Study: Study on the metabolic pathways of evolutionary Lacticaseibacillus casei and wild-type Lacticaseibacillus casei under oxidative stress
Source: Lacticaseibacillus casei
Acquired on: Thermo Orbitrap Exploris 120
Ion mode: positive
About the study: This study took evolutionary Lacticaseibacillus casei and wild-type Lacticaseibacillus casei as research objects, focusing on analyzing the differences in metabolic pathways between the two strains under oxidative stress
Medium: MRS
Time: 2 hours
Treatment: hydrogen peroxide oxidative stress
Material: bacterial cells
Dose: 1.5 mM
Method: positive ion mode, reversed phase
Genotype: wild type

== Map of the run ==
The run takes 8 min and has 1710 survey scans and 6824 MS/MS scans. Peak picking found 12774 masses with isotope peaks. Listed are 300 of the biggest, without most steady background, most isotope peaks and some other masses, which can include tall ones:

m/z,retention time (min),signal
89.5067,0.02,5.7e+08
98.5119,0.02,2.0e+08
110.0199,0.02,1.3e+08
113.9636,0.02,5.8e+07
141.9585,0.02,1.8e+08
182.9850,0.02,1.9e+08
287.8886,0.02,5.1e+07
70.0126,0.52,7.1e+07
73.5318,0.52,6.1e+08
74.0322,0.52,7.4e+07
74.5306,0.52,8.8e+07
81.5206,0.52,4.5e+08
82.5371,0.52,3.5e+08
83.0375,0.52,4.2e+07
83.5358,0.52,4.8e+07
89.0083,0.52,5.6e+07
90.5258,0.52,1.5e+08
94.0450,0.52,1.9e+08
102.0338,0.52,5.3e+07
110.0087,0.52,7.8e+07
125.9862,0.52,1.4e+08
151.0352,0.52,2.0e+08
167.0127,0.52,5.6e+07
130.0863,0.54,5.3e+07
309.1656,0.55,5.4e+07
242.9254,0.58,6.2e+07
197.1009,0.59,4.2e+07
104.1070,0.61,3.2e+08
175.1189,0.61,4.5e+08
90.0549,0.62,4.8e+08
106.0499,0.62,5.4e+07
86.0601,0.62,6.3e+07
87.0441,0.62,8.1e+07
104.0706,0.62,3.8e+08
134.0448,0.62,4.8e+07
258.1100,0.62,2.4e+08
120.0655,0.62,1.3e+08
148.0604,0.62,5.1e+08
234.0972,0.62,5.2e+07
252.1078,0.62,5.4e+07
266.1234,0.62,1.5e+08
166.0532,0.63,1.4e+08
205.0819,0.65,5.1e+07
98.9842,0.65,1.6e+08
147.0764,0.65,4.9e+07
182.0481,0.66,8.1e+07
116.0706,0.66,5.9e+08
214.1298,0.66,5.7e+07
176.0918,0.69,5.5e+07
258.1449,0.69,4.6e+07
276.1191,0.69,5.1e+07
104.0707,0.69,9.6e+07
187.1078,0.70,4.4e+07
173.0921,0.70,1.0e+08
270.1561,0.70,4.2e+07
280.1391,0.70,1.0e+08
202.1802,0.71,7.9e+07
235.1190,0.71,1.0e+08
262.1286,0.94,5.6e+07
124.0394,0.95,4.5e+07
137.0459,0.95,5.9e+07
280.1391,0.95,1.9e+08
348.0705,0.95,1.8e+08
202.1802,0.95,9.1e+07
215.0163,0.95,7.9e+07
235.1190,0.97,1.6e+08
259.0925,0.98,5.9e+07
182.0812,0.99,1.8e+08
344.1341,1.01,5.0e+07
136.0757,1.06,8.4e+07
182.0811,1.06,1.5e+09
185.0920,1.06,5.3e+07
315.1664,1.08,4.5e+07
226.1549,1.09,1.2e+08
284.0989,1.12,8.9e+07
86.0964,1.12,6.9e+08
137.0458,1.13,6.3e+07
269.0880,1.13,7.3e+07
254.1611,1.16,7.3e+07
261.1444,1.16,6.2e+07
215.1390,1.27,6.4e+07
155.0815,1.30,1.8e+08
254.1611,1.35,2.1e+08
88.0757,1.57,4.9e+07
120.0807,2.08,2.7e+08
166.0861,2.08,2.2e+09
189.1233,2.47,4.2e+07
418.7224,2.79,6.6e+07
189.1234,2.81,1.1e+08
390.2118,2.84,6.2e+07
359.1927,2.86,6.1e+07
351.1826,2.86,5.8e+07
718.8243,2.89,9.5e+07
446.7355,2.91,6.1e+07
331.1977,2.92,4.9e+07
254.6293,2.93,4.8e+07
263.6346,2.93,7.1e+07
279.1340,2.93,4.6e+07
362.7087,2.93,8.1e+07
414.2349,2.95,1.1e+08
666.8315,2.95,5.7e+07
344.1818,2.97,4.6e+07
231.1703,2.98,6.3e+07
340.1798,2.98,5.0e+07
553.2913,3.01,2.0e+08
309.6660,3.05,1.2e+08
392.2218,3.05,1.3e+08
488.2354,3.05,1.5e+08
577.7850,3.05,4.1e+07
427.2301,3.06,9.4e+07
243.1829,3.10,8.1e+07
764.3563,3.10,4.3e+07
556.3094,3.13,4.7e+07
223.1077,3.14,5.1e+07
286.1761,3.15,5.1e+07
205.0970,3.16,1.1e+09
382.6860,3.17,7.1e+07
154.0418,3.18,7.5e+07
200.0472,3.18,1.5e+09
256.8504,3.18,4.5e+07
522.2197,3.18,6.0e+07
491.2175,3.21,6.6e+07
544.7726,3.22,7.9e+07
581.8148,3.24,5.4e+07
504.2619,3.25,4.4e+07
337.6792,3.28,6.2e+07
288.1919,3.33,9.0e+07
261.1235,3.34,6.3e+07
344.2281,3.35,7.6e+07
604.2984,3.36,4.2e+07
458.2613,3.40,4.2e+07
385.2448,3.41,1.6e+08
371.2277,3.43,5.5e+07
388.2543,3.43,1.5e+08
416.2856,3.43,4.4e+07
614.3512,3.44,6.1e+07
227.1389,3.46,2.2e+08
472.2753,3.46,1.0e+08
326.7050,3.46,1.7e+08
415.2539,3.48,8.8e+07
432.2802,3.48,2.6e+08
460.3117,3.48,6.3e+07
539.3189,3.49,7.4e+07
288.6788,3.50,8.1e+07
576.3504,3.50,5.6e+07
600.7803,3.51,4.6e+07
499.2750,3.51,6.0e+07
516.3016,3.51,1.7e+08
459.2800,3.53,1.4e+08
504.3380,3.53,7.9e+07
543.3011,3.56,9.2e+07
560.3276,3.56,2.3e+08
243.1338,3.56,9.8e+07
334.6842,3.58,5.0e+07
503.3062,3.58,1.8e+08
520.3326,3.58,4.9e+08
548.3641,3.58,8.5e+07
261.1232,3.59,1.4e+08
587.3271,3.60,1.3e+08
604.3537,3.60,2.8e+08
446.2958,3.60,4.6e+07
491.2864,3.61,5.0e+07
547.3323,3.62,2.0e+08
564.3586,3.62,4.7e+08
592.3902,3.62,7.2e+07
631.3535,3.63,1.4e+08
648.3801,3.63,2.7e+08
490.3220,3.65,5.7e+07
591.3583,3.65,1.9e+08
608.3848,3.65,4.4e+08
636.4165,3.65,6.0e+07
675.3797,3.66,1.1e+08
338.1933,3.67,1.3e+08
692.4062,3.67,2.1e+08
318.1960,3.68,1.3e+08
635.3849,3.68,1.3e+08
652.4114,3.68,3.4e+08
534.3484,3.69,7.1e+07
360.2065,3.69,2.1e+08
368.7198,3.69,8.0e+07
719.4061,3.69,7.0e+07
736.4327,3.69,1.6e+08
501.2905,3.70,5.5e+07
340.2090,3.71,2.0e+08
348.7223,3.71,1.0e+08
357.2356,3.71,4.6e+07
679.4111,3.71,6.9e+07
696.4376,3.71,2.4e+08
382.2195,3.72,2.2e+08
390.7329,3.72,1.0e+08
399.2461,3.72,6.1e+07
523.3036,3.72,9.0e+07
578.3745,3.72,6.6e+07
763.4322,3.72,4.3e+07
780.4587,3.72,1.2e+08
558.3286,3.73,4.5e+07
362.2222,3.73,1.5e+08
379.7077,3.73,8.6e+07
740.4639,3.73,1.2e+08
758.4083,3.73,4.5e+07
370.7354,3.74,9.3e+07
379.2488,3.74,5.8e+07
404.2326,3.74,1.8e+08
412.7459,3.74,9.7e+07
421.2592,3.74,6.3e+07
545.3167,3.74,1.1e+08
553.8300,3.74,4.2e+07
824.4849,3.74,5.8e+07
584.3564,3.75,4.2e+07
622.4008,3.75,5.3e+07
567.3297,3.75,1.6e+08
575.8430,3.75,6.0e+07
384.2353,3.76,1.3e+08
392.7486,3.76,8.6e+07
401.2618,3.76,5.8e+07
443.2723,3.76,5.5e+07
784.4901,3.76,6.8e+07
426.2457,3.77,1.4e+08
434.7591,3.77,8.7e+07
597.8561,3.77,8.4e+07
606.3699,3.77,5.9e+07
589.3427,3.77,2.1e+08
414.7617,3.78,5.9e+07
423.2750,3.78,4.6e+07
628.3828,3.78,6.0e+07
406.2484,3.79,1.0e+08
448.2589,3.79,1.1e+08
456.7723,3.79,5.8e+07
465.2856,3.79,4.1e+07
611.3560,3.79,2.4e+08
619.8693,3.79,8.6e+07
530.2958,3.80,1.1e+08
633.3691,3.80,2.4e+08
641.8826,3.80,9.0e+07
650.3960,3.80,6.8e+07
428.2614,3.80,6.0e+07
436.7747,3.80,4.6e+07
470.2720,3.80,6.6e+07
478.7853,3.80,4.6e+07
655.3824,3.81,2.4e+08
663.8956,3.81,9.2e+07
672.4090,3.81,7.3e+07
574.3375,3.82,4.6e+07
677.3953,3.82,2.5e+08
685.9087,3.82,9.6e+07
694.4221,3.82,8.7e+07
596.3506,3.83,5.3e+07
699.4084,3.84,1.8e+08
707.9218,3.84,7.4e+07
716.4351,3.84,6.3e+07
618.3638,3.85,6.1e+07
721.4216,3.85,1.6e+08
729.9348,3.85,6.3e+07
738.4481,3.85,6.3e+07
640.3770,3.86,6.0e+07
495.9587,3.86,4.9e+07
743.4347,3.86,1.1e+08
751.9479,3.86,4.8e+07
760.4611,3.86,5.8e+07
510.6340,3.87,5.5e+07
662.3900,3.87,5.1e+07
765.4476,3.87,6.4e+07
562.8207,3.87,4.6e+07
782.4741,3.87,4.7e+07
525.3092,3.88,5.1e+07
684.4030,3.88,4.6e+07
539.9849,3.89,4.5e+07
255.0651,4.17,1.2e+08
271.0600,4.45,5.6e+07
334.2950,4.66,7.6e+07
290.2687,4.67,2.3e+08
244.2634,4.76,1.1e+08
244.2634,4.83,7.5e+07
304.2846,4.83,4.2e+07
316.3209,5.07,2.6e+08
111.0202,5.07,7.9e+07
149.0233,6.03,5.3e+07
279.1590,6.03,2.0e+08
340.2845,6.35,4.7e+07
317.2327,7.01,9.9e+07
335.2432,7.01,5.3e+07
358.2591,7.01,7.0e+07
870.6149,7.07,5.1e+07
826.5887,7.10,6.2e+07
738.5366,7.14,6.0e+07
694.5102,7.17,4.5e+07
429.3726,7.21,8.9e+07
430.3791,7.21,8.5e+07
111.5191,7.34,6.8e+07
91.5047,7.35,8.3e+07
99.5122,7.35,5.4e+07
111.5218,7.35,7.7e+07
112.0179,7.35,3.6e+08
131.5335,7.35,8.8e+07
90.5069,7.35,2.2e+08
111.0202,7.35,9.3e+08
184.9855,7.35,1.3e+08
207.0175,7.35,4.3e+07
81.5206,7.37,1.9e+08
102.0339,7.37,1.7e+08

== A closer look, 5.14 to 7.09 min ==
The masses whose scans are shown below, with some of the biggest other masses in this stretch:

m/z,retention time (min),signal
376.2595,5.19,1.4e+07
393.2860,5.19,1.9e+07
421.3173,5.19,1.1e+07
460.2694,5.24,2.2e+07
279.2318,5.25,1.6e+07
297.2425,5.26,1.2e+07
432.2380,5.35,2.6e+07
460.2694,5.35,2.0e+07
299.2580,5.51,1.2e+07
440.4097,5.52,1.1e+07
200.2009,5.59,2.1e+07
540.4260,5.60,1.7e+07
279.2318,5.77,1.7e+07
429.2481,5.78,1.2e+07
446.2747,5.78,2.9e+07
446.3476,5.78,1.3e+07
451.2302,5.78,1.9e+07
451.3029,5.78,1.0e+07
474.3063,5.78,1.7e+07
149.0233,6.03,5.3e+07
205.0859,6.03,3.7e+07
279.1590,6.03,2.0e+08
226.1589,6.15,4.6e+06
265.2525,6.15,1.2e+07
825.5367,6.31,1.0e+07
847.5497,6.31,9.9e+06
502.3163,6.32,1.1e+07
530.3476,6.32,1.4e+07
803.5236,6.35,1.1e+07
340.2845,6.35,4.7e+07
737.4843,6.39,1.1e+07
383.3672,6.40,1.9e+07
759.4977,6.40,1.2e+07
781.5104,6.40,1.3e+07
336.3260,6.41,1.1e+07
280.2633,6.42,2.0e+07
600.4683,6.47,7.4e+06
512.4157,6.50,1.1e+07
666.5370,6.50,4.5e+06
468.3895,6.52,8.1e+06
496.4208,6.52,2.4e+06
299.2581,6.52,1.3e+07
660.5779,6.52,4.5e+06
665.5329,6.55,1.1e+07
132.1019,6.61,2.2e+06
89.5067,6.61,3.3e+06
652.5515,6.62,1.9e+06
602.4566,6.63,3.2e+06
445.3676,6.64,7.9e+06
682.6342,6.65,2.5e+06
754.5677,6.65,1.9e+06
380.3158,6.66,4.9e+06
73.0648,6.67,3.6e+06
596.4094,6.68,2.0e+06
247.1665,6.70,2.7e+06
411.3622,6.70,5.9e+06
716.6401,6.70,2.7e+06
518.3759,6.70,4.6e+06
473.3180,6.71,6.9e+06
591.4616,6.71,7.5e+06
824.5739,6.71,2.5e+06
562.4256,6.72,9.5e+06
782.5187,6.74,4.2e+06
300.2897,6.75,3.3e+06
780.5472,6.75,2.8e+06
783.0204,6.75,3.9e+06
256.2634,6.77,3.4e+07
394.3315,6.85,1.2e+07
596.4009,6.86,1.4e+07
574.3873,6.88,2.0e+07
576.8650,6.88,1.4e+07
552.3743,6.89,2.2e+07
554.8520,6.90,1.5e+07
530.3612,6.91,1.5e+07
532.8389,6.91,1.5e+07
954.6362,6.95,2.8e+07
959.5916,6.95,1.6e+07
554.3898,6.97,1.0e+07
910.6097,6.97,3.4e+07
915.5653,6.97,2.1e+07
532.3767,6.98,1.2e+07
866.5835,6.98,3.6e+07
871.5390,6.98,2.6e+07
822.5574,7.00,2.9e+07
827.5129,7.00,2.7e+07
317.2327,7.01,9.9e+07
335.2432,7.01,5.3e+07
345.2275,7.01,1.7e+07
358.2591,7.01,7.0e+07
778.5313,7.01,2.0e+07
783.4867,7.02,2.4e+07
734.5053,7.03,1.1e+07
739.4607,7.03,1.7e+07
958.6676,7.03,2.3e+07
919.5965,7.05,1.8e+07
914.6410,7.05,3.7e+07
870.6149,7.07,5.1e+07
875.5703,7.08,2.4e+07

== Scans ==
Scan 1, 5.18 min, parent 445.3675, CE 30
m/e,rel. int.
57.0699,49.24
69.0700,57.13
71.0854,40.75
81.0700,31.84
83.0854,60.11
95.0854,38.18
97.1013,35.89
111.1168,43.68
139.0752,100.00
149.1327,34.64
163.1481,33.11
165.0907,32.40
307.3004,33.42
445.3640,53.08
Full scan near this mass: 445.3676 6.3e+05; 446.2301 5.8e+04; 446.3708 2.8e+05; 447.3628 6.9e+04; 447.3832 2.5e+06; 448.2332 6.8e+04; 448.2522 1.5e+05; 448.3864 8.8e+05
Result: Low-mass fragments fit 163.1481 C12H19+, 149.1327 C11H17+, 111.1168 C8H15+, 97.1013 C7H13+, 95.0854 C7H11+, 83.0854 C6H11+, 81.0700 C6H9+, 71.0854 C5H11+, 69.0700 C5H9+, 57.0699 C4H9+. Formula: undetermined. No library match.

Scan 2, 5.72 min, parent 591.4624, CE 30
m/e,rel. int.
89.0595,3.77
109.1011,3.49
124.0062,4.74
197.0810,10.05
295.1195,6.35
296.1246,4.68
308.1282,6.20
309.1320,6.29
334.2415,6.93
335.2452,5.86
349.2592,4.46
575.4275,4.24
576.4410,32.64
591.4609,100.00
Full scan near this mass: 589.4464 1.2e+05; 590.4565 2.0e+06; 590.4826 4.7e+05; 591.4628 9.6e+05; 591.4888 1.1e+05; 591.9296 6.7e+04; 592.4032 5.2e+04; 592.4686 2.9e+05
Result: Low-mass fragments fit 109.1011 C8H13+, 89.0595 C4H9O2+. Formula: undetermined. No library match.

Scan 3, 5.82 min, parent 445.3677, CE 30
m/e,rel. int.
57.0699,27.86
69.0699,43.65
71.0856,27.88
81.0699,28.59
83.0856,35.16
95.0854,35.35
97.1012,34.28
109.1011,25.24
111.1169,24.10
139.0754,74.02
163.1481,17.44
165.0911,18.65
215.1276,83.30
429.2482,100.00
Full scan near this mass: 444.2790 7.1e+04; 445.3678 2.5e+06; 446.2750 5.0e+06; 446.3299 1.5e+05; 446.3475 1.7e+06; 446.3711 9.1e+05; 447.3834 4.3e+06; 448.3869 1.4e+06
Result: Ion formula C29H49O3+; adduct and structure open.
Annotated peaks: 57.0699 = C4H9+; 69.0699 = C5H9+; 71.0856 = C5H11+; 81.0699 = C6H9+; 83.0856 = C6H11+; 95.0854 = C7H11+; 97.1012 = C7H13+; 109.1011 = C8H13+; 111.1169 = C8H15+; 139.0754 = C8H11O2+; 163.1481 = C12H19+; 165.0911 = C10H13O2+
Ranked candidates for C29H48O3 [M+H]+: 0.06 CC(=CC(=O)c1c(C)c(O)c(C)c(C)c1O)CCCC(C)CCCC(C)CCCC(C)C; 0.03 CC(=CCC1=C(C)C(=O)C2(C)OC2(C)C1=O)CCCC(C)CCCC(C)CCCC(C)C; 0.03 Cc1c(C)c2c(c(C=O)c1O)CCC(C)(CCCC(C)CCCC(C)CCCC(C)C)O2; 0.03 Cc1cc2c(c(C)c1O)C(=O)CC(C)(CCCC(C)CCCC(C)CCCCC(C)C)O2 (in silico); 0.85 none of these

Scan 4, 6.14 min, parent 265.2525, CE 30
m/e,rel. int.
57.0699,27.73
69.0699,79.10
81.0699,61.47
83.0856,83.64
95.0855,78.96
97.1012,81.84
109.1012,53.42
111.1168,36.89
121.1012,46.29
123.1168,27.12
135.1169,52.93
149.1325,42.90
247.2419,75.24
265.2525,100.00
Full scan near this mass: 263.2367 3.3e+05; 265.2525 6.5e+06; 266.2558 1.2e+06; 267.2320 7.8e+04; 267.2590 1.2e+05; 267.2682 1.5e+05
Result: Ion formula C18H33O+; adduct and structure open.
Annotated peaks: 57.0699 = C4H9+; 69.0699 = C5H9+ (loss of C13H24O); 81.0699 = C6H9+ (loss of C12H24O); 83.0856 = C6H11+ (loss of C12H22O); 95.0855 = C7H11+ (loss of C11H22O); 97.1012 = C7H13+ (loss of C11H20O); 109.1012 = C8H13+ (loss of C10H20O); 111.1168 = C8H15+ (loss of C10H18O); 121.1012 = C9H13+ (loss of C9H20O); 123.1168 = C9H15+ (loss of C9H18O); 135.1169 = C10H15+ (loss of C8H18O); 149.1325 = C11H17+ (loss of C7H16O); 247.2419 = C18H31+ (loss of H2O); 265.2525 = C18H33O+ (precursor)

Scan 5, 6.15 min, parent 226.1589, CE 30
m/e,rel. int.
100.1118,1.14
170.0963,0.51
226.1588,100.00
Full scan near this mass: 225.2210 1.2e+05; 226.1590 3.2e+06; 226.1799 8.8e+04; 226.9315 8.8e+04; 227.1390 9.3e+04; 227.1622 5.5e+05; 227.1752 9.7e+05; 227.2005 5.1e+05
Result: Ion formula C16H20N+; adduct and structure open.
Annotated peaks: 100.1118 = C6H14N+ (loss of C10H6); 170.0963 = C12H12N+ (loss of C4H8); 226.1588 = C16H20N+ (precursor)

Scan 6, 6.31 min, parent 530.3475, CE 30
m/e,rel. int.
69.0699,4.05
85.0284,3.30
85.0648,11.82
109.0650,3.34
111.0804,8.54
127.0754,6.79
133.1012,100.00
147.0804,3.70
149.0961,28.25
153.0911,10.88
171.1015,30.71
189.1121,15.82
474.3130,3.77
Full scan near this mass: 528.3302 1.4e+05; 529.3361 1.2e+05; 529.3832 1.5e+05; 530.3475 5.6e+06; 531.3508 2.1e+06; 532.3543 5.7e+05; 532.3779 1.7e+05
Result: Ion formula C31H48NO6+; adduct and structure open.
Annotated peaks: 69.0699 = C5H9+; 85.0648 = C5H9O+; 111.0804 = C7H11O+; 127.0754 = C7H11O2+; 133.1012 = C10H13+; 149.0961 = C10H13O+; 153.0911 = C9H13O2+; 171.1015 = C9H15O3+; 189.1121 = C9H17O4+

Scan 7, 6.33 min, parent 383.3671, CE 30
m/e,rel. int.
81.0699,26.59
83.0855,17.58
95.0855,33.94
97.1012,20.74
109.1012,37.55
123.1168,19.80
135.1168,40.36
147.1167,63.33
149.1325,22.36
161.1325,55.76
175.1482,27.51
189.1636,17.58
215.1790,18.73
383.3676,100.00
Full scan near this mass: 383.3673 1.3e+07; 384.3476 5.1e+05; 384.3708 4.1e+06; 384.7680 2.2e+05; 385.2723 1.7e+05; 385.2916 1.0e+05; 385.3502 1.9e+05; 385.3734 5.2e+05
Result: Ion formula C28H47+; adduct and structure open. Class: Steroids and steroid derivatives.
Annotated peaks: 81.0699 = C6H9+; 83.0855 = C6H11+; 95.0855 = C7H11+; 97.1012 = C7H13+; 109.1012 = C8H13+; 123.1168 = C9H15+; 135.1168 = C10H15+; 147.1167 = C11H15+; 149.1325 = C11H17+; 161.1325 = C12H17+; 175.1482 = C13H19+; 189.1636 = C14H21+ (loss of C14H26); 215.1790 = C16H23+ (loss of C12H24); 383.3676 = C28H47+ (precursor)

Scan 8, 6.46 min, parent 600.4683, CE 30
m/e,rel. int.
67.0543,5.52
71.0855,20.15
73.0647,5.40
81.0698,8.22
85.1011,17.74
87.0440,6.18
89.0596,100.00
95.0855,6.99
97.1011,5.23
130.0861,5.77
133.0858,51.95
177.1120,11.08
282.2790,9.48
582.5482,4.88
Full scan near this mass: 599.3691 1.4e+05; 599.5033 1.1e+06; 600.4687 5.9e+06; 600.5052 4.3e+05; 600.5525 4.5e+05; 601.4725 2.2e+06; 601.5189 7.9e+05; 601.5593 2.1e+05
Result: Ion formula C30H66NO10+; adduct and structure open.
Annotated peaks: 67.0543 = C5H7+; 71.0855 = C5H11+; 73.0647 = C4H9O+; 81.0698 = C6H9+; 85.1011 = C6H13+; 87.0440 = C4H7O2+; 89.0596 = C4H9O2+; 95.0855 = C7H11+; 97.1011 = C7H13+; 133.0858 = C6H13O3+; 177.1120 = C8H17O4+; 282.2790 = C18H36NO+

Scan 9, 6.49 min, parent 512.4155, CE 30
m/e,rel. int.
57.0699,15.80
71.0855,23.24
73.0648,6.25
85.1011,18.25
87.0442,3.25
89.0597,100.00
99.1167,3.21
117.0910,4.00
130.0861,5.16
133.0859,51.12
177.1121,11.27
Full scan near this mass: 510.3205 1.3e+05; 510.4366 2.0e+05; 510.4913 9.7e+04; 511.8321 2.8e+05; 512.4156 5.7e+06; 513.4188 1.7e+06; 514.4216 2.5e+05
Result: Tentatively Dodecylheptaglycol, CCCCCCCCCCCCOCCOCCOCCOCCOCCOCCOCCO or a related isomer (C26H54O8, [M+NH4]+). Class: Organooxygen compounds.
Annotated peaks: 57.0699 = C4H9+; 71.0855 = C5H11+; 73.0648 = C4H9O+; 85.1011 = C6H13+; 89.0597 = C4H9O2+; 117.0910 = C6H13O2+; 133.0859 = C6H13O3+; 177.1121 = C8H17O4+

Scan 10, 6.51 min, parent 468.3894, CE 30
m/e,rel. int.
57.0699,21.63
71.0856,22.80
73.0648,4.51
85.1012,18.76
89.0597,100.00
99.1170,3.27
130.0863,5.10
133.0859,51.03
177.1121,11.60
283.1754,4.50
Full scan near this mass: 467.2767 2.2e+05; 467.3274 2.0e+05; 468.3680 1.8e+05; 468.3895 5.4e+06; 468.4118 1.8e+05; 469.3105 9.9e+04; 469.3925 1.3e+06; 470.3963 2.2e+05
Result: Ion C24H54NO7+, likely [M+NH4]+ of C24H50O7; structure open.
Annotated peaks: 57.0699 = C4H9+; 71.0856 = C5H11+; 73.0648 = C4H9O+; 85.1012 = C6H13+; 283.1754 = C12H27O7+ (loss of C12H27N)
Ranked candidates for C24H50O7 [M+NH4]+: 0.56 Hexaethylene glycol monododecyl ether, CCCCCCCCCCCCOCCOCCOCCOCCOCCOCCO; 0.44 none of these

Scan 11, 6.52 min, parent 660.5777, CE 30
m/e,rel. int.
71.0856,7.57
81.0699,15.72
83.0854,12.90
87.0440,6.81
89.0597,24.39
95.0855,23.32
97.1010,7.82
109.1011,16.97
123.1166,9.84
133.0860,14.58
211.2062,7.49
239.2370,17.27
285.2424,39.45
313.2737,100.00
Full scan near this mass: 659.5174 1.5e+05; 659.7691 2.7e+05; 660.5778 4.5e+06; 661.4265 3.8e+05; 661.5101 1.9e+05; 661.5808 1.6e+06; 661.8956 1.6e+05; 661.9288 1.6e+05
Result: Ion C38H78NO7+, likely [M+NH4]+ of C38H74O7; structure open. This ion alone may not settle the call.
Annotated peaks: 71.0856 = C5H11+; 81.0699 = C6H9+; 83.0854 = C6H11+; 87.0440 = C4H7O2+; 95.0855 = C7H11+; 97.1010 = C7H13+; 109.1011 = C8H13+; 123.1166 = C9H15+; 211.2062 = C14H27O+; 239.2370 = C16H31O+; 285.2424 = C17H33O3+; 313.2737 = C19H37O3+

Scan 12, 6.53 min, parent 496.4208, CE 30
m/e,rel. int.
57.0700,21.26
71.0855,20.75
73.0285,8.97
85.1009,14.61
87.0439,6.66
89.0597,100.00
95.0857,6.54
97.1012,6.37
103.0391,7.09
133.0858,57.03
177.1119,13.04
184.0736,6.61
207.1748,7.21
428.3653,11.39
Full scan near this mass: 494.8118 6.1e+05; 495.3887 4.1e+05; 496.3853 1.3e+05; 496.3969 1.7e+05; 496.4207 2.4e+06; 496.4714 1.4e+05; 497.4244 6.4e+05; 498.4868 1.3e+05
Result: Tentatively 3,6,9,12,15,18-Hexaoxadotriacontan-1-ol, CCCCCCCCCCCCCCOCCOCCOCCOCCOCCOCCO or a related isomer (C26H54O7, [M+NH4]+).
Annotated peaks: 57.0700 = C4H9+; 71.0855 = C5H11+; 73.0285 = C3H5O2+; 85.1009 = C6H13+; 87.0439 = C4H7O2+; 95.0857 = C7H11+; 97.1012 = C7H13+; 103.0391 = C4H7O3+; 207.1748 = C14H23O+

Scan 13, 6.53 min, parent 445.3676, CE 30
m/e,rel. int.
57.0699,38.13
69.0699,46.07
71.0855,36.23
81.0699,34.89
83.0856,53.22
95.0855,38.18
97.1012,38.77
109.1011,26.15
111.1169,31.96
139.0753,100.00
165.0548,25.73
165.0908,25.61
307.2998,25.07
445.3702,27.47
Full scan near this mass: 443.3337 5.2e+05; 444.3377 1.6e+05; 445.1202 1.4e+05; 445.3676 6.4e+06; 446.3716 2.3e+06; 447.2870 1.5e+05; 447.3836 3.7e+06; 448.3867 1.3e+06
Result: Ion formula C29H49O3+; adduct and structure open.
Annotated peaks: 57.0699 = C4H9+; 69.0699 = C5H9+; 71.0855 = C5H11+; 81.0699 = C6H9+; 83.0856 = C6H11+; 95.0855 = C7H11+; 97.1012 = C7H13+; 109.1011 = C8H13+; 111.1169 = C8H15+; 139.0753 = C8H11O2+; 165.0548 = C9H9O3+; 165.0908 = C10H13O2+; 307.2998 = C21H39O+ (loss of C8H10O2); 445.3702 = C29H49O3+ (precursor)

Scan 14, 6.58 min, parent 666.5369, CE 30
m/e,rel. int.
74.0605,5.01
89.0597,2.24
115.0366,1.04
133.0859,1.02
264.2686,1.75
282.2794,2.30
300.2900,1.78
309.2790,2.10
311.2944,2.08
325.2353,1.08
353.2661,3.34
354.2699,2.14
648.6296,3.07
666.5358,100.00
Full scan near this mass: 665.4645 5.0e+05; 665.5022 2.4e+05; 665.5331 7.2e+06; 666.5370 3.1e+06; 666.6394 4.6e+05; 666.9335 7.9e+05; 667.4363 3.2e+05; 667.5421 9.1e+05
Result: Best ion formula, uncertain: C38H74NaO7+. The selected precursor is its M+1 isotope peak.

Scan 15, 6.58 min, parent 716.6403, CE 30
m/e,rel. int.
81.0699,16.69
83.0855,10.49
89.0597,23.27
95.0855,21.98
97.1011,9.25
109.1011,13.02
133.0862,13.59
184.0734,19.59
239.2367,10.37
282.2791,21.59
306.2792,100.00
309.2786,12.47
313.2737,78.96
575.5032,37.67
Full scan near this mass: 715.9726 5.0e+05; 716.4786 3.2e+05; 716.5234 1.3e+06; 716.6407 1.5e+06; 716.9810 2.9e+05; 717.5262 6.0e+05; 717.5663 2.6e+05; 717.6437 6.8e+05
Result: Best ion formula, uncertain: C42H86NO7+. This spectrum alone may not be enough to confirm it. The spectrum may be mixed.
Annotated peaks: 81.0699 = C6H9+; 83.0855 = C6H11+; 95.0855 = C7H11+; 97.1011 = C7H13+; 109.1011 = C8H13+; 239.2367 = C16H31O+; 282.2791 = C18H36NO+; 306.2792 = C20H36NO+; 309.2786 = C20H37O2+; 313.2737 = C19H37O3+

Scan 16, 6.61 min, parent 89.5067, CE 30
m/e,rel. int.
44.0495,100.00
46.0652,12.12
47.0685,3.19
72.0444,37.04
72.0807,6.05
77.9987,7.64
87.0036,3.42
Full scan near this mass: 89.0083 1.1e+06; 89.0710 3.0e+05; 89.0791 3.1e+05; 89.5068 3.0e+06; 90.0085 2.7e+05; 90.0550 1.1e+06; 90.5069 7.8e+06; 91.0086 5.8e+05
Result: Formula: undetermined. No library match. The spectrum may be mixed.

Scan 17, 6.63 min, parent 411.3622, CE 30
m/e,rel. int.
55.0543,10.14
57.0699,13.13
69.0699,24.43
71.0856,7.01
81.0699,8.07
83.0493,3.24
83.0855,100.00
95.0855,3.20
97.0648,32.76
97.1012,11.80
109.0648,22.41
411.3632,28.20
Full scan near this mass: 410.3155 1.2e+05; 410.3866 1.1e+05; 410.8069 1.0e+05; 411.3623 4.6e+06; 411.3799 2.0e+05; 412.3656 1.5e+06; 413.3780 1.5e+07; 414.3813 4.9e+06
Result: Ion formula C29H47O+; adduct and structure open.
Annotated peaks: 55.0543 = C4H7+; 57.0699 = C4H9+; 69.0699 = C5H9+; 71.0856 = C5H11+; 81.0699 = C6H9+; 83.0855 = C6H11+; 97.0648 = C6H9O+; 97.1012 = C7H13+; 109.0648 = C7H9O+; 411.3632 = C29H47O+ (precursor)

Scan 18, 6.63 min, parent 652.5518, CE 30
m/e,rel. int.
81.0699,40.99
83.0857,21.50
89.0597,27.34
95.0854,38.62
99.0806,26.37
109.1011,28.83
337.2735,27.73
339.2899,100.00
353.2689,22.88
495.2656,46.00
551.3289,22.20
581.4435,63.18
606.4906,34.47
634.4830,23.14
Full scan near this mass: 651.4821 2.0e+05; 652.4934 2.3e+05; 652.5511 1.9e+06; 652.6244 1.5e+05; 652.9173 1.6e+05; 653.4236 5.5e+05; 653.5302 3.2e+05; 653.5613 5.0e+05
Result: Low-mass fragments fit 109.1011 C8H13+, 99.0806 C6H11O+, 95.0854 C7H11+, 89.0597 C4H9O2+, 83.0857 C6H11+, 81.0699 C6H9+. Commonly read as 89.0597 (polyethylene glycol unit), though other structures fit. Formula: undetermined. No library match.

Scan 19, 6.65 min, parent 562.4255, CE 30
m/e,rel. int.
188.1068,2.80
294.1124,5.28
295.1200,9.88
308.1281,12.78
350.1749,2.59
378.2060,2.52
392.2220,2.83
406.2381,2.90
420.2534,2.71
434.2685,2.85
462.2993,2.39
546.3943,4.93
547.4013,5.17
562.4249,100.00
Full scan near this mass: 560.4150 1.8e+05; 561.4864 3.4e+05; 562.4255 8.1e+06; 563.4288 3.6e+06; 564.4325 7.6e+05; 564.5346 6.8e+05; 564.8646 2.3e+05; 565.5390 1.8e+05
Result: Ranked ion formulas (unconfirmed): C37H56NO3+, score 0.88. If C37H56NO3+: fragment formulas: 546.3943 C36H52NO3+, 462.2993 C30H40NO3+, 434.2685 C28H36NO3+, 420.2534 C27H34NO3+, 406.2381 C26H32NO3+, 392.2220 C25H30NO3+, 378.2060 C24H28NO3+, 350.1749 C22H24NO3+, 308.1281 C19H18NO3+, 294.1124 C18H16NO3+, 188.1068 C12H14NO+. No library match.

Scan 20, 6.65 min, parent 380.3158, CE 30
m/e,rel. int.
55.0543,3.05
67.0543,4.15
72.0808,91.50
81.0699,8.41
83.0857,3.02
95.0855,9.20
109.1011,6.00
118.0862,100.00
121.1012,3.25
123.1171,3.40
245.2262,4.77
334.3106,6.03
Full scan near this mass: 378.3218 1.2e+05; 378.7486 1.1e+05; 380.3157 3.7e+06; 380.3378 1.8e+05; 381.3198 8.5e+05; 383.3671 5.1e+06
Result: Ion C23H42NO3+, likely [M+H]+ of C23H41NO3; structure open. Class: Carboxylic acids and derivatives.
Annotated peaks: 67.0543 = C5H7+; 72.0808 = C4H10N+; 81.0699 = C6H9+; 95.0855 = C7H11+; 109.1011 = C8H13+; 118.0862 = C5H12NO2+; 245.2262 = C18H29+ (loss of C5H13NO3); 334.3106 = C22H40NO+ (loss of CH2O2)

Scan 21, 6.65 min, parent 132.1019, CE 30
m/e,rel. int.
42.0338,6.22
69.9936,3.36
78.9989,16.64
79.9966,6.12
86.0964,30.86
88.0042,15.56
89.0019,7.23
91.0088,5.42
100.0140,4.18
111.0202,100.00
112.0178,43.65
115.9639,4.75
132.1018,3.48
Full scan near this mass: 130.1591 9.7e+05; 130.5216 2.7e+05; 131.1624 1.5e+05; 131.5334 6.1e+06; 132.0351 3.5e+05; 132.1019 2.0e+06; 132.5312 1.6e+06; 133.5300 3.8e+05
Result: Ion formula C6H14NO2+; adduct and structure open. Some main peaks are unassigned, so the spectrum may be mixed. The spectrum may be mixed.

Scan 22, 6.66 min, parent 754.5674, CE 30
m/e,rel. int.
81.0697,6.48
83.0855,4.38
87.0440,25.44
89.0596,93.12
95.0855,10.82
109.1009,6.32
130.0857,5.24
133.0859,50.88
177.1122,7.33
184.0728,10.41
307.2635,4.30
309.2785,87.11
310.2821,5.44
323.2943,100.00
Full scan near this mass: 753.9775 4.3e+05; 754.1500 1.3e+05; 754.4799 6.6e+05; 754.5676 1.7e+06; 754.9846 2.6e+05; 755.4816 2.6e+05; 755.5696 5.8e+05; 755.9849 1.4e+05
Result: Ranked ion formulas (unconfirmed): C39H80NO12+, score 0.69. If C39H80NO12+: assigned product ions: 323.2943 C21H39O2+, 309.2785 C20H37O2+, 307.2635 C20H35O2+, 177.1122 C8H17O4+, 133.0859 C6H13O3+, 109.1009 C8H13+, 95.0855 C7H11+, 89.0596 C4H9O2+, 87.0440 C4H7O2+, 83.0855 C6H11+, 81.0697 C6H9+. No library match.

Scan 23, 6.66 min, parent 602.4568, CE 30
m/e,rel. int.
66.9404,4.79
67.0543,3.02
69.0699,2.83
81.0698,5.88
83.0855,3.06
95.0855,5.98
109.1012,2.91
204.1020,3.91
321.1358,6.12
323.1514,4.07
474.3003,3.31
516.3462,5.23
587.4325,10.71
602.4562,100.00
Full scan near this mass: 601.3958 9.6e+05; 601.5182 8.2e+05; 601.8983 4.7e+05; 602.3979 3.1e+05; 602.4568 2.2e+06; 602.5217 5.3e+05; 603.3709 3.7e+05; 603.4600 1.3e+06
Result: Low-mass fragments fit 109.1012 C8H13+, 95.0855 C7H11+, 83.0855 C6H11+, 81.0698 C6H9+, 69.0699 C5H9+, 67.0543 C5H7+. Formula: undetermined. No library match.

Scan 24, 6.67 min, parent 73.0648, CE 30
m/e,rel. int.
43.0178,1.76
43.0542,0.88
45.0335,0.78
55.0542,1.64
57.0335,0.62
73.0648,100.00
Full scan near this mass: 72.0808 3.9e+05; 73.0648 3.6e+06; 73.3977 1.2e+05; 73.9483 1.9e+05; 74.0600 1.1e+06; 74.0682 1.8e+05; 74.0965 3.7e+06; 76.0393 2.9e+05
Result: [M+H]+ of C4H8O; best candidate, uncertain: Butanone, CCC(C)=O.
Annotated peaks: 43.0178 = C2H3O+ (loss of C2H6); 43.0542 = C3H7+ (loss of CH2O); 45.0335 = C2H5O+ (loss of C2H4); 55.0542 = C4H7+ (loss of H2O); 57.0335 = C3H5O+ (loss of CH4); 73.0648 = C4H9O+ (precursor)
Ranked candidates for C4H8O [M+H]+: 0.55 Butanone, CCC(C)=O; 0.10 2-methylpropanal, CC(C)C=O; 0.05 Butanal, CCCC=O; 0.04 2,3-Epoxybutane, CC1OC1C; 0.26 none of these

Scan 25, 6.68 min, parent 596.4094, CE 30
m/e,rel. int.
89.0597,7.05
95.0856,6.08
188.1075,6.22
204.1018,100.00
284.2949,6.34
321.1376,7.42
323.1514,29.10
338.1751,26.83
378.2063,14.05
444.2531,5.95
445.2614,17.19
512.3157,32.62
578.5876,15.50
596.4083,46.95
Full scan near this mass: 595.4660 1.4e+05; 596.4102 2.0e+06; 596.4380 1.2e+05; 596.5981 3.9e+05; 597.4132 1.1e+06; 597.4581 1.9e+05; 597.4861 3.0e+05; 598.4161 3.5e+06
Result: Ranked ion formulas (unconfirmed): C40H54NO3+, score 0.53. If C40H54NO3+: fragment formulas: 512.3157 C34H42NO3+, 444.2531 C29H34NO3+, 378.2063 C24H28NO3+, 338.1751 C21H24NO3+, 284.2949 C18H38NO+, 204.1018 C12H14NO2+, 188.1075 C12H14NO+, 95.0856 C7H11+. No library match.

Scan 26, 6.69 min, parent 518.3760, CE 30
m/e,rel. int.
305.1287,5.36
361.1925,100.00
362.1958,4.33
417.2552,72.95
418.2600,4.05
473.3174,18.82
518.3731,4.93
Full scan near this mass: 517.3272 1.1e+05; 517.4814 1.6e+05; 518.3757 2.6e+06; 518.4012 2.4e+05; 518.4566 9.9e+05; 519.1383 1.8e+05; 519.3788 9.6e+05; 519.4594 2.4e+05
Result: Losses from the precursor: C2H7N to 473.3174. Ranked ion formulas (unconfirmed): C31H53NO3P+, score 0.57. Top candidate: [M+H]+ of C31H52NO3P. If C31H53NO3P+: fragment formulas: 473.3174 C29H46O3P+, 417.2552 C25H38O3P+, 361.1925 C21H30O3P+. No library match.

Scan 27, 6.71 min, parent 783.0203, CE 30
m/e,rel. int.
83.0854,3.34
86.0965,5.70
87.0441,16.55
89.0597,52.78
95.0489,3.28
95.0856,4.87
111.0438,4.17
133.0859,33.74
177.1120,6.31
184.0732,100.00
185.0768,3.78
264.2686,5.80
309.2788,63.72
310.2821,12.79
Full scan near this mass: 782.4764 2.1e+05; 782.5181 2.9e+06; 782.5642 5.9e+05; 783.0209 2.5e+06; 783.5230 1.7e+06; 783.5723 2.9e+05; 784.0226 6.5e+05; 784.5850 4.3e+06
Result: Low-mass fragments fit 133.0859 C6H13O3+, 89.0597 C4H9O2+, 87.0441 C4H7O2+, 86.0965 C5H12N+. Commonly read as 133.0859 (polyethylene glycol unit), 89.0597 (polyethylene glycol unit), though other structures fit. Formula: undetermined. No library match. The spectrum may be mixed.

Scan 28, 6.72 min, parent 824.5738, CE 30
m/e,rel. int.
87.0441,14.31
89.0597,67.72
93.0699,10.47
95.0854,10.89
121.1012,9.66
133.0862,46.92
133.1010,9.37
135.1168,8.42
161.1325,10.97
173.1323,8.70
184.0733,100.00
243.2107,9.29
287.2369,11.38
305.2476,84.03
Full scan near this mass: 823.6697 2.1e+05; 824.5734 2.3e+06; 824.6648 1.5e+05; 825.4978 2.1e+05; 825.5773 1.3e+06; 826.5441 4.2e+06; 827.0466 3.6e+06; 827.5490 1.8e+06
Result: Low-mass fragments fit 173.1323 C13H17+, 161.1325 C12H17+, 135.1168 C10H15+, 133.1010 C10H13+, 133.0862 C6H13O3+, 121.1012 C9H13+, 95.0854 C7H11+, 93.0699 C7H9+, 89.0597 C4H9O2+, 87.0441 C4H7O2+. Commonly read as 133.0862 (polyethylene glycol unit), 89.0597 (polyethylene glycol unit), though other structures fit. Formula: undetermined. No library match.

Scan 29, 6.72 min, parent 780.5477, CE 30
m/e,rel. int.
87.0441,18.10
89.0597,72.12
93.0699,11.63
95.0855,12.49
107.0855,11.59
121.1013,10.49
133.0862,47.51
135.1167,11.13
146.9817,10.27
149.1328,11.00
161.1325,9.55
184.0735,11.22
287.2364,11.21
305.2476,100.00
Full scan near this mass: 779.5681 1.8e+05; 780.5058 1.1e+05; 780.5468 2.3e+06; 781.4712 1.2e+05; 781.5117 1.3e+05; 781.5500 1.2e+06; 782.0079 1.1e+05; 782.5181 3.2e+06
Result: Low-mass fragments fit 161.1325 C12H17+, 149.1328 C11H17+, 135.1167 C10H15+, 133.0862 C6H13O3+, 121.1013 C9H13+, 107.0855 C8H11+, 95.0855 C7H11+, 93.0699 C7H9+, 89.0597 C4H9O2+, 87.0441 C4H7O2+. Commonly read as 133.0862 (polyethylene glycol unit), 89.0597 (polyethylene glycol unit), though other structures fit. Formula: undetermined. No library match.

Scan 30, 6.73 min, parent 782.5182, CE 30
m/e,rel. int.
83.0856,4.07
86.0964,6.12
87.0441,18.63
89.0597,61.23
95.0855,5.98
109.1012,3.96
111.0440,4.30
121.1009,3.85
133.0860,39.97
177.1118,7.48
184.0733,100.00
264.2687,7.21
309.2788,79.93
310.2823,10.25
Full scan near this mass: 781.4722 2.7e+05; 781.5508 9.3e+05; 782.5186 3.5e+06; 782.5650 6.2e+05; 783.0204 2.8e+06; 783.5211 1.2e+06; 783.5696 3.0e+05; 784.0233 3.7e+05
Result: Low-mass fragments fit 133.0860 C6H13O3+, 95.0855 C7H11+, 89.0597 C4H9O2+, 87.0441 C4H7O2+, 86.0964 C5H12N+. Commonly read as 133.0860 (polyethylene glycol unit), 89.0597 (polyethylene glycol unit), though other structures fit. Formula: undetermined. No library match. The spectrum may be mixed.

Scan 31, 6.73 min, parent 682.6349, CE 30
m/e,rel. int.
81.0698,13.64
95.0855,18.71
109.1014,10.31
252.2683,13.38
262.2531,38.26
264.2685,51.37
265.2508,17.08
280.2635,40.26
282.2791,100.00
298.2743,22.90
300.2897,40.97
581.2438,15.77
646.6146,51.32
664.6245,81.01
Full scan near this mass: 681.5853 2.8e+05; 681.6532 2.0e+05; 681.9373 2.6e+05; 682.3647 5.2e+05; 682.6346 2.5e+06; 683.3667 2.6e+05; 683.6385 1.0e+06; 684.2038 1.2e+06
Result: Ion C42H84NO5+, likely [M+H]+ of C42H83NO5; structure open. Class: Sphingolipids.
Annotated peaks: 81.0698 = C6H9+; 95.0855 = C7H11+; 109.1014 = C8H13+; 252.2683 = C17H34N+; 262.2531 = C18H32N+; 264.2685 = C18H34N+; 280.2635 = C18H34NO+; 282.2791 = C18H36NO+; 298.2743 = C18H36NO2+; 300.2897 = C18H38NO2+; 646.6146 = C42H80NO3+ (loss of 2 H2O); 664.6245 = C42H82NO4+ (loss of H2O)

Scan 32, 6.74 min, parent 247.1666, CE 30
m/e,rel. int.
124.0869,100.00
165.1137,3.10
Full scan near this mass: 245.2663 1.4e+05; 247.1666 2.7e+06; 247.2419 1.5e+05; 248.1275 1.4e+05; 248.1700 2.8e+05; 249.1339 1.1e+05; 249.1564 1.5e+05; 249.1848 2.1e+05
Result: Best ion formula, uncertain: C12H19N6+.
Annotated peaks: 124.0869 = C6H10N3+ (loss of C6H9N3)

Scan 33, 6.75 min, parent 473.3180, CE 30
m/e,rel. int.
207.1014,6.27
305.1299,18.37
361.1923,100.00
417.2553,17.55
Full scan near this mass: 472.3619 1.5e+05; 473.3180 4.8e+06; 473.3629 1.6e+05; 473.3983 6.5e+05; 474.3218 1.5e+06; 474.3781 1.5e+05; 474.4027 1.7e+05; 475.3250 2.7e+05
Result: Best ion formula, uncertain: C29H46O3P+.
Annotated peaks: 305.1299 = C17H22O3P+ (loss of C12H24); 361.1923 = C21H30O3P+ (loss of C8H16); 417.2553 = C25H38O3P+ (loss of C4H8)

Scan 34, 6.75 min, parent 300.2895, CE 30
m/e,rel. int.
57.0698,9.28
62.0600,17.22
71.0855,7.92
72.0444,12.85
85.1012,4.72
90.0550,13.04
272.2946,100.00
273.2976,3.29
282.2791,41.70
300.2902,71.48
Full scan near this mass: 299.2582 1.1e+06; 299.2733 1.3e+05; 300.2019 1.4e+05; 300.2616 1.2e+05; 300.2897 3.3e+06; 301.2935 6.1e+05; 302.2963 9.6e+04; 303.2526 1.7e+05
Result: Ion formula C18H38NO2+; adduct and structure open.
Annotated peaks: 57.0698 = C4H9+; 62.0600 = C2H8NO+; 71.0855 = C5H11+; 72.0444 = C3H6NO+; 85.1012 = C6H13+; 90.0550 = C3H8NO2+; 272.2946 = C17H38NO+ (loss of CO); 282.2791 = C18H36NO+ (loss of H2O); 300.2902 = C18H38NO2+ (precursor)

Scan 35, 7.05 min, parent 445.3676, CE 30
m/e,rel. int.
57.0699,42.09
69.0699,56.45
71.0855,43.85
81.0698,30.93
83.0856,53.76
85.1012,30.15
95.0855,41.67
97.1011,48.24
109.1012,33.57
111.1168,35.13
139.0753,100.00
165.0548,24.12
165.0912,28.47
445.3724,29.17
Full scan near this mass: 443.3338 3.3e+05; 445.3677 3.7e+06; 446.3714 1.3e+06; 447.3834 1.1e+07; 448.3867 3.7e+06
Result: Ion formula C29H49O3+; adduct and structure open.
Annotated peaks: 57.0699 = C4H9+; 69.0699 = C5H9+; 71.0855 = C5H11+; 81.0698 = C6H9+; 83.0856 = C6H11+; 85.1012 = C6H13+; 95.0855 = C7H11+; 97.1011 = C7H13+; 109.1012 = C8H13+; 111.1168 = C8H15+; 139.0753 = C8H11O2+; 165.0548 = C9H9O3+; 165.0912 = C10H13O2+; 445.3724 = C29H49O3+ (precursor)

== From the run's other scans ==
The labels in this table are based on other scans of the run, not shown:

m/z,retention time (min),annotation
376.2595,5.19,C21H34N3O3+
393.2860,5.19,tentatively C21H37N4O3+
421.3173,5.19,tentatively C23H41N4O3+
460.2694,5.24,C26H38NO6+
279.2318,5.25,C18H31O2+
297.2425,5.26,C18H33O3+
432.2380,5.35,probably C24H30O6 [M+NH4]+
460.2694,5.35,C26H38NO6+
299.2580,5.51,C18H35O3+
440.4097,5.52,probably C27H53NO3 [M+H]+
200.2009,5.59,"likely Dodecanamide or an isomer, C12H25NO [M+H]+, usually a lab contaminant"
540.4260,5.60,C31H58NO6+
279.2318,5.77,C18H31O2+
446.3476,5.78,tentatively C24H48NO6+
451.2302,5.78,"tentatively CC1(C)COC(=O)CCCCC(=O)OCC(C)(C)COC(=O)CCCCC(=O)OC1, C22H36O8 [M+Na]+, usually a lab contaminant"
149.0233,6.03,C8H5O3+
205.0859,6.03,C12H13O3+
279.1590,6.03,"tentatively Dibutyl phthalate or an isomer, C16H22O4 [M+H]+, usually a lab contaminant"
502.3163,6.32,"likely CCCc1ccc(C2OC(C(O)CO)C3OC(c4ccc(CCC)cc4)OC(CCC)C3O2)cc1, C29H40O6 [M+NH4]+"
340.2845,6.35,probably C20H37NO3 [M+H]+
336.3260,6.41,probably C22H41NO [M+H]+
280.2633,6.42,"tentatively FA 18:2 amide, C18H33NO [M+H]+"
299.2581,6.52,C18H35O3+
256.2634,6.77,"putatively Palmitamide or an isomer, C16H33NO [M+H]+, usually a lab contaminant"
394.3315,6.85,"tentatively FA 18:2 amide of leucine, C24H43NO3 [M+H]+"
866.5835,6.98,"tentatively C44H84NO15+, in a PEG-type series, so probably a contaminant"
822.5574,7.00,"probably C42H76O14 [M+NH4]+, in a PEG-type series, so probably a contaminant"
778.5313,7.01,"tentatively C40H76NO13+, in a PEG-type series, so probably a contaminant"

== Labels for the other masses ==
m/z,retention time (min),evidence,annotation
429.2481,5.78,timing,"probably [M+H]+ of the molecule that gives 451.2302 (C22H36O8), usually a lab contaminant"
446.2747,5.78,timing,"probably [M+NH4]+ of the molecule that gives 451.2302 (C22H36O8), usually a lab contaminant"
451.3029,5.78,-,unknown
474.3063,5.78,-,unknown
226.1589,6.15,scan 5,C16H20N+
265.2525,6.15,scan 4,C18H33O+
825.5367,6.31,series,"likely an ethoxylated polymer, one of a series with steps of C2H4O"
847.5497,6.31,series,"likely an ethoxylated polymer, one of a series with steps of C2H4O"
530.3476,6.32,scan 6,C31H48NO6+
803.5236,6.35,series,"likely an ethoxylated polymer, one of a series with steps of C2H4O"
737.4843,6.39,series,"likely an ethoxylated polymer, one of a series with steps of C2H4O"
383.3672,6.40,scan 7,C28H47+
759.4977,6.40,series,"likely an ethoxylated polymer, one of a series with steps of C2H4O"
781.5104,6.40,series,"likely an ethoxylated polymer, one of a series with steps of C2H4O"
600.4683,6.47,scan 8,C30H66NO10+
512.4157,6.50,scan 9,"tentatively Dodecylheptaglycol or an isomer, C26H54O8 [M+NH4]+, usually a lab contaminant"
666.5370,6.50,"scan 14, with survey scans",probably an isotope peak of 665.5329
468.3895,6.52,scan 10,probably C24H50O7 [M+NH4]+
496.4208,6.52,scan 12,"tentatively 3,6,9,12,15,18-Hexaoxadotriacontan-1-ol or an isomer, C26H54O7 [M+NH4]+, usually a lab contaminant"
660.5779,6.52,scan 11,probably C38H74O7 [M+NH4]+
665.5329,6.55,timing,probably [M+Na]+ of the molecule that gives 660.5779 (C38H74O7)
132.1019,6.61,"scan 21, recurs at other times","probably C6H14NO2+ (the spectrum may be mixed) (perhaps background, or a peak's tail)"
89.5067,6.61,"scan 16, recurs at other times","unknown (perhaps background, or a peak's tail)"
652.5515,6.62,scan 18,unknown
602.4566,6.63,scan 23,unknown
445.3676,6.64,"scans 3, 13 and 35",C29H49O3+
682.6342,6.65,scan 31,probably C42H83NO5 [M+H]+
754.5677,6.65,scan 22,unknown
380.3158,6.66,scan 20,probably C23H41NO3 [M+H]+
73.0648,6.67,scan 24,"tentatively Butanone, C4H8O [M+H]+"
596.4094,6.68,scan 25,unknown
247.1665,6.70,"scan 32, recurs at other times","tentatively C12H19N6+ (perhaps background, or a peak's tail)"
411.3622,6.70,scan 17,C29H47O+
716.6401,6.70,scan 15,tentatively C42H86NO7+ (the spectrum may be mixed)
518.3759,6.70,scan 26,unknown
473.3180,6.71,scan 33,tentatively C29H46O3P+
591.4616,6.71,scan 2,unknown
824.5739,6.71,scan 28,unknown
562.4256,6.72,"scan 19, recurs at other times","unknown (perhaps background, or a peak's tail)"
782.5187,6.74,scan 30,unknown
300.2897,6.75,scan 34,C18H38NO2+
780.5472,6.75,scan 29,unknown
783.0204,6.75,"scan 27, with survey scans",probably an isotope peak of 782.5187
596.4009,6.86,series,"likely an ethoxylated polymer, one of a series with steps of C2H4O"
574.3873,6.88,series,"likely an ethoxylated polymer, one of a series with steps of C2H4O"
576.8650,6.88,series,"likely an ethoxylated polymer, one of a series with steps of C2H4O"
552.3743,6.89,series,"likely an ethoxylated polymer, one of a series with steps of C2H4O"
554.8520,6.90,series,"likely an ethoxylated polymer, one of a series with steps of C2H4O"
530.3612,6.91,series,"likely an ethoxylated polymer, one of a series with steps of C2H4O"
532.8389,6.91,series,"likely an ethoxylated polymer, one of a series with steps of C2H4O"
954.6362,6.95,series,"likely an ethoxylated polymer, one of a series with steps of C2H4O"
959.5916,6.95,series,"likely an ethoxylated polymer, one of a series with steps of C2H4O"
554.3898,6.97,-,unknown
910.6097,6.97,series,"likely an ethoxylated polymer, one of a series with steps of C2H4O"
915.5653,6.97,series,"likely an ethoxylated polymer, one of a series with steps of C2H4O"
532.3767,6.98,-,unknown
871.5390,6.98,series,"likely an ethoxylated polymer, one of a series with steps of C2H4O"
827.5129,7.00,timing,"probably [M+Na]+ of the molecule that gives 822.5574 (C42H76O14), in a PEG-type series, so probably a contaminant"
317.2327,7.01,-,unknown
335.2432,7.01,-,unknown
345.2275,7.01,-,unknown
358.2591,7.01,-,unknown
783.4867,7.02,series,"likely an ethoxylated polymer, one of a series with steps of C2H4O"
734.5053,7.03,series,"likely an ethoxylated polymer, one of a series with steps of C2H4O"
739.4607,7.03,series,"likely an ethoxylated polymer, one of a series with steps of C2H4O"
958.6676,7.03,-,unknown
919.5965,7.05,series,"likely an ethoxylated polymer, one of a series with steps of C2H4O"
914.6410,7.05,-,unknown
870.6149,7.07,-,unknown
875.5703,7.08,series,"likely an ethoxylated polymer, one of a series with steps of C2H4O"

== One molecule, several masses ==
- At 5.78 min, 3 masses probably come from one molecule, tentatively CC1(C)COC(=O)CCCCC(=O)OCC(C)(C)COC(=O)CCCCC(=O)OC1 (C22H36O8), usually a lab contaminant: 451.2302 [M+Na]+, 429.2481 [M+H]+ and 446.2747 [M+NH4]+.
- At 6.52 min, 2 masses probably come from one molecule, C38H74O7: 660.5779 [M+NH4]+ and 665.5329 [M+Na]+.
- At 7.00 min, 2 masses probably come from one molecule, C42H76O14, in a PEG-type series, so probably a contaminant: 822.5574 [M+NH4]+ and 827.5129 [M+Na]+.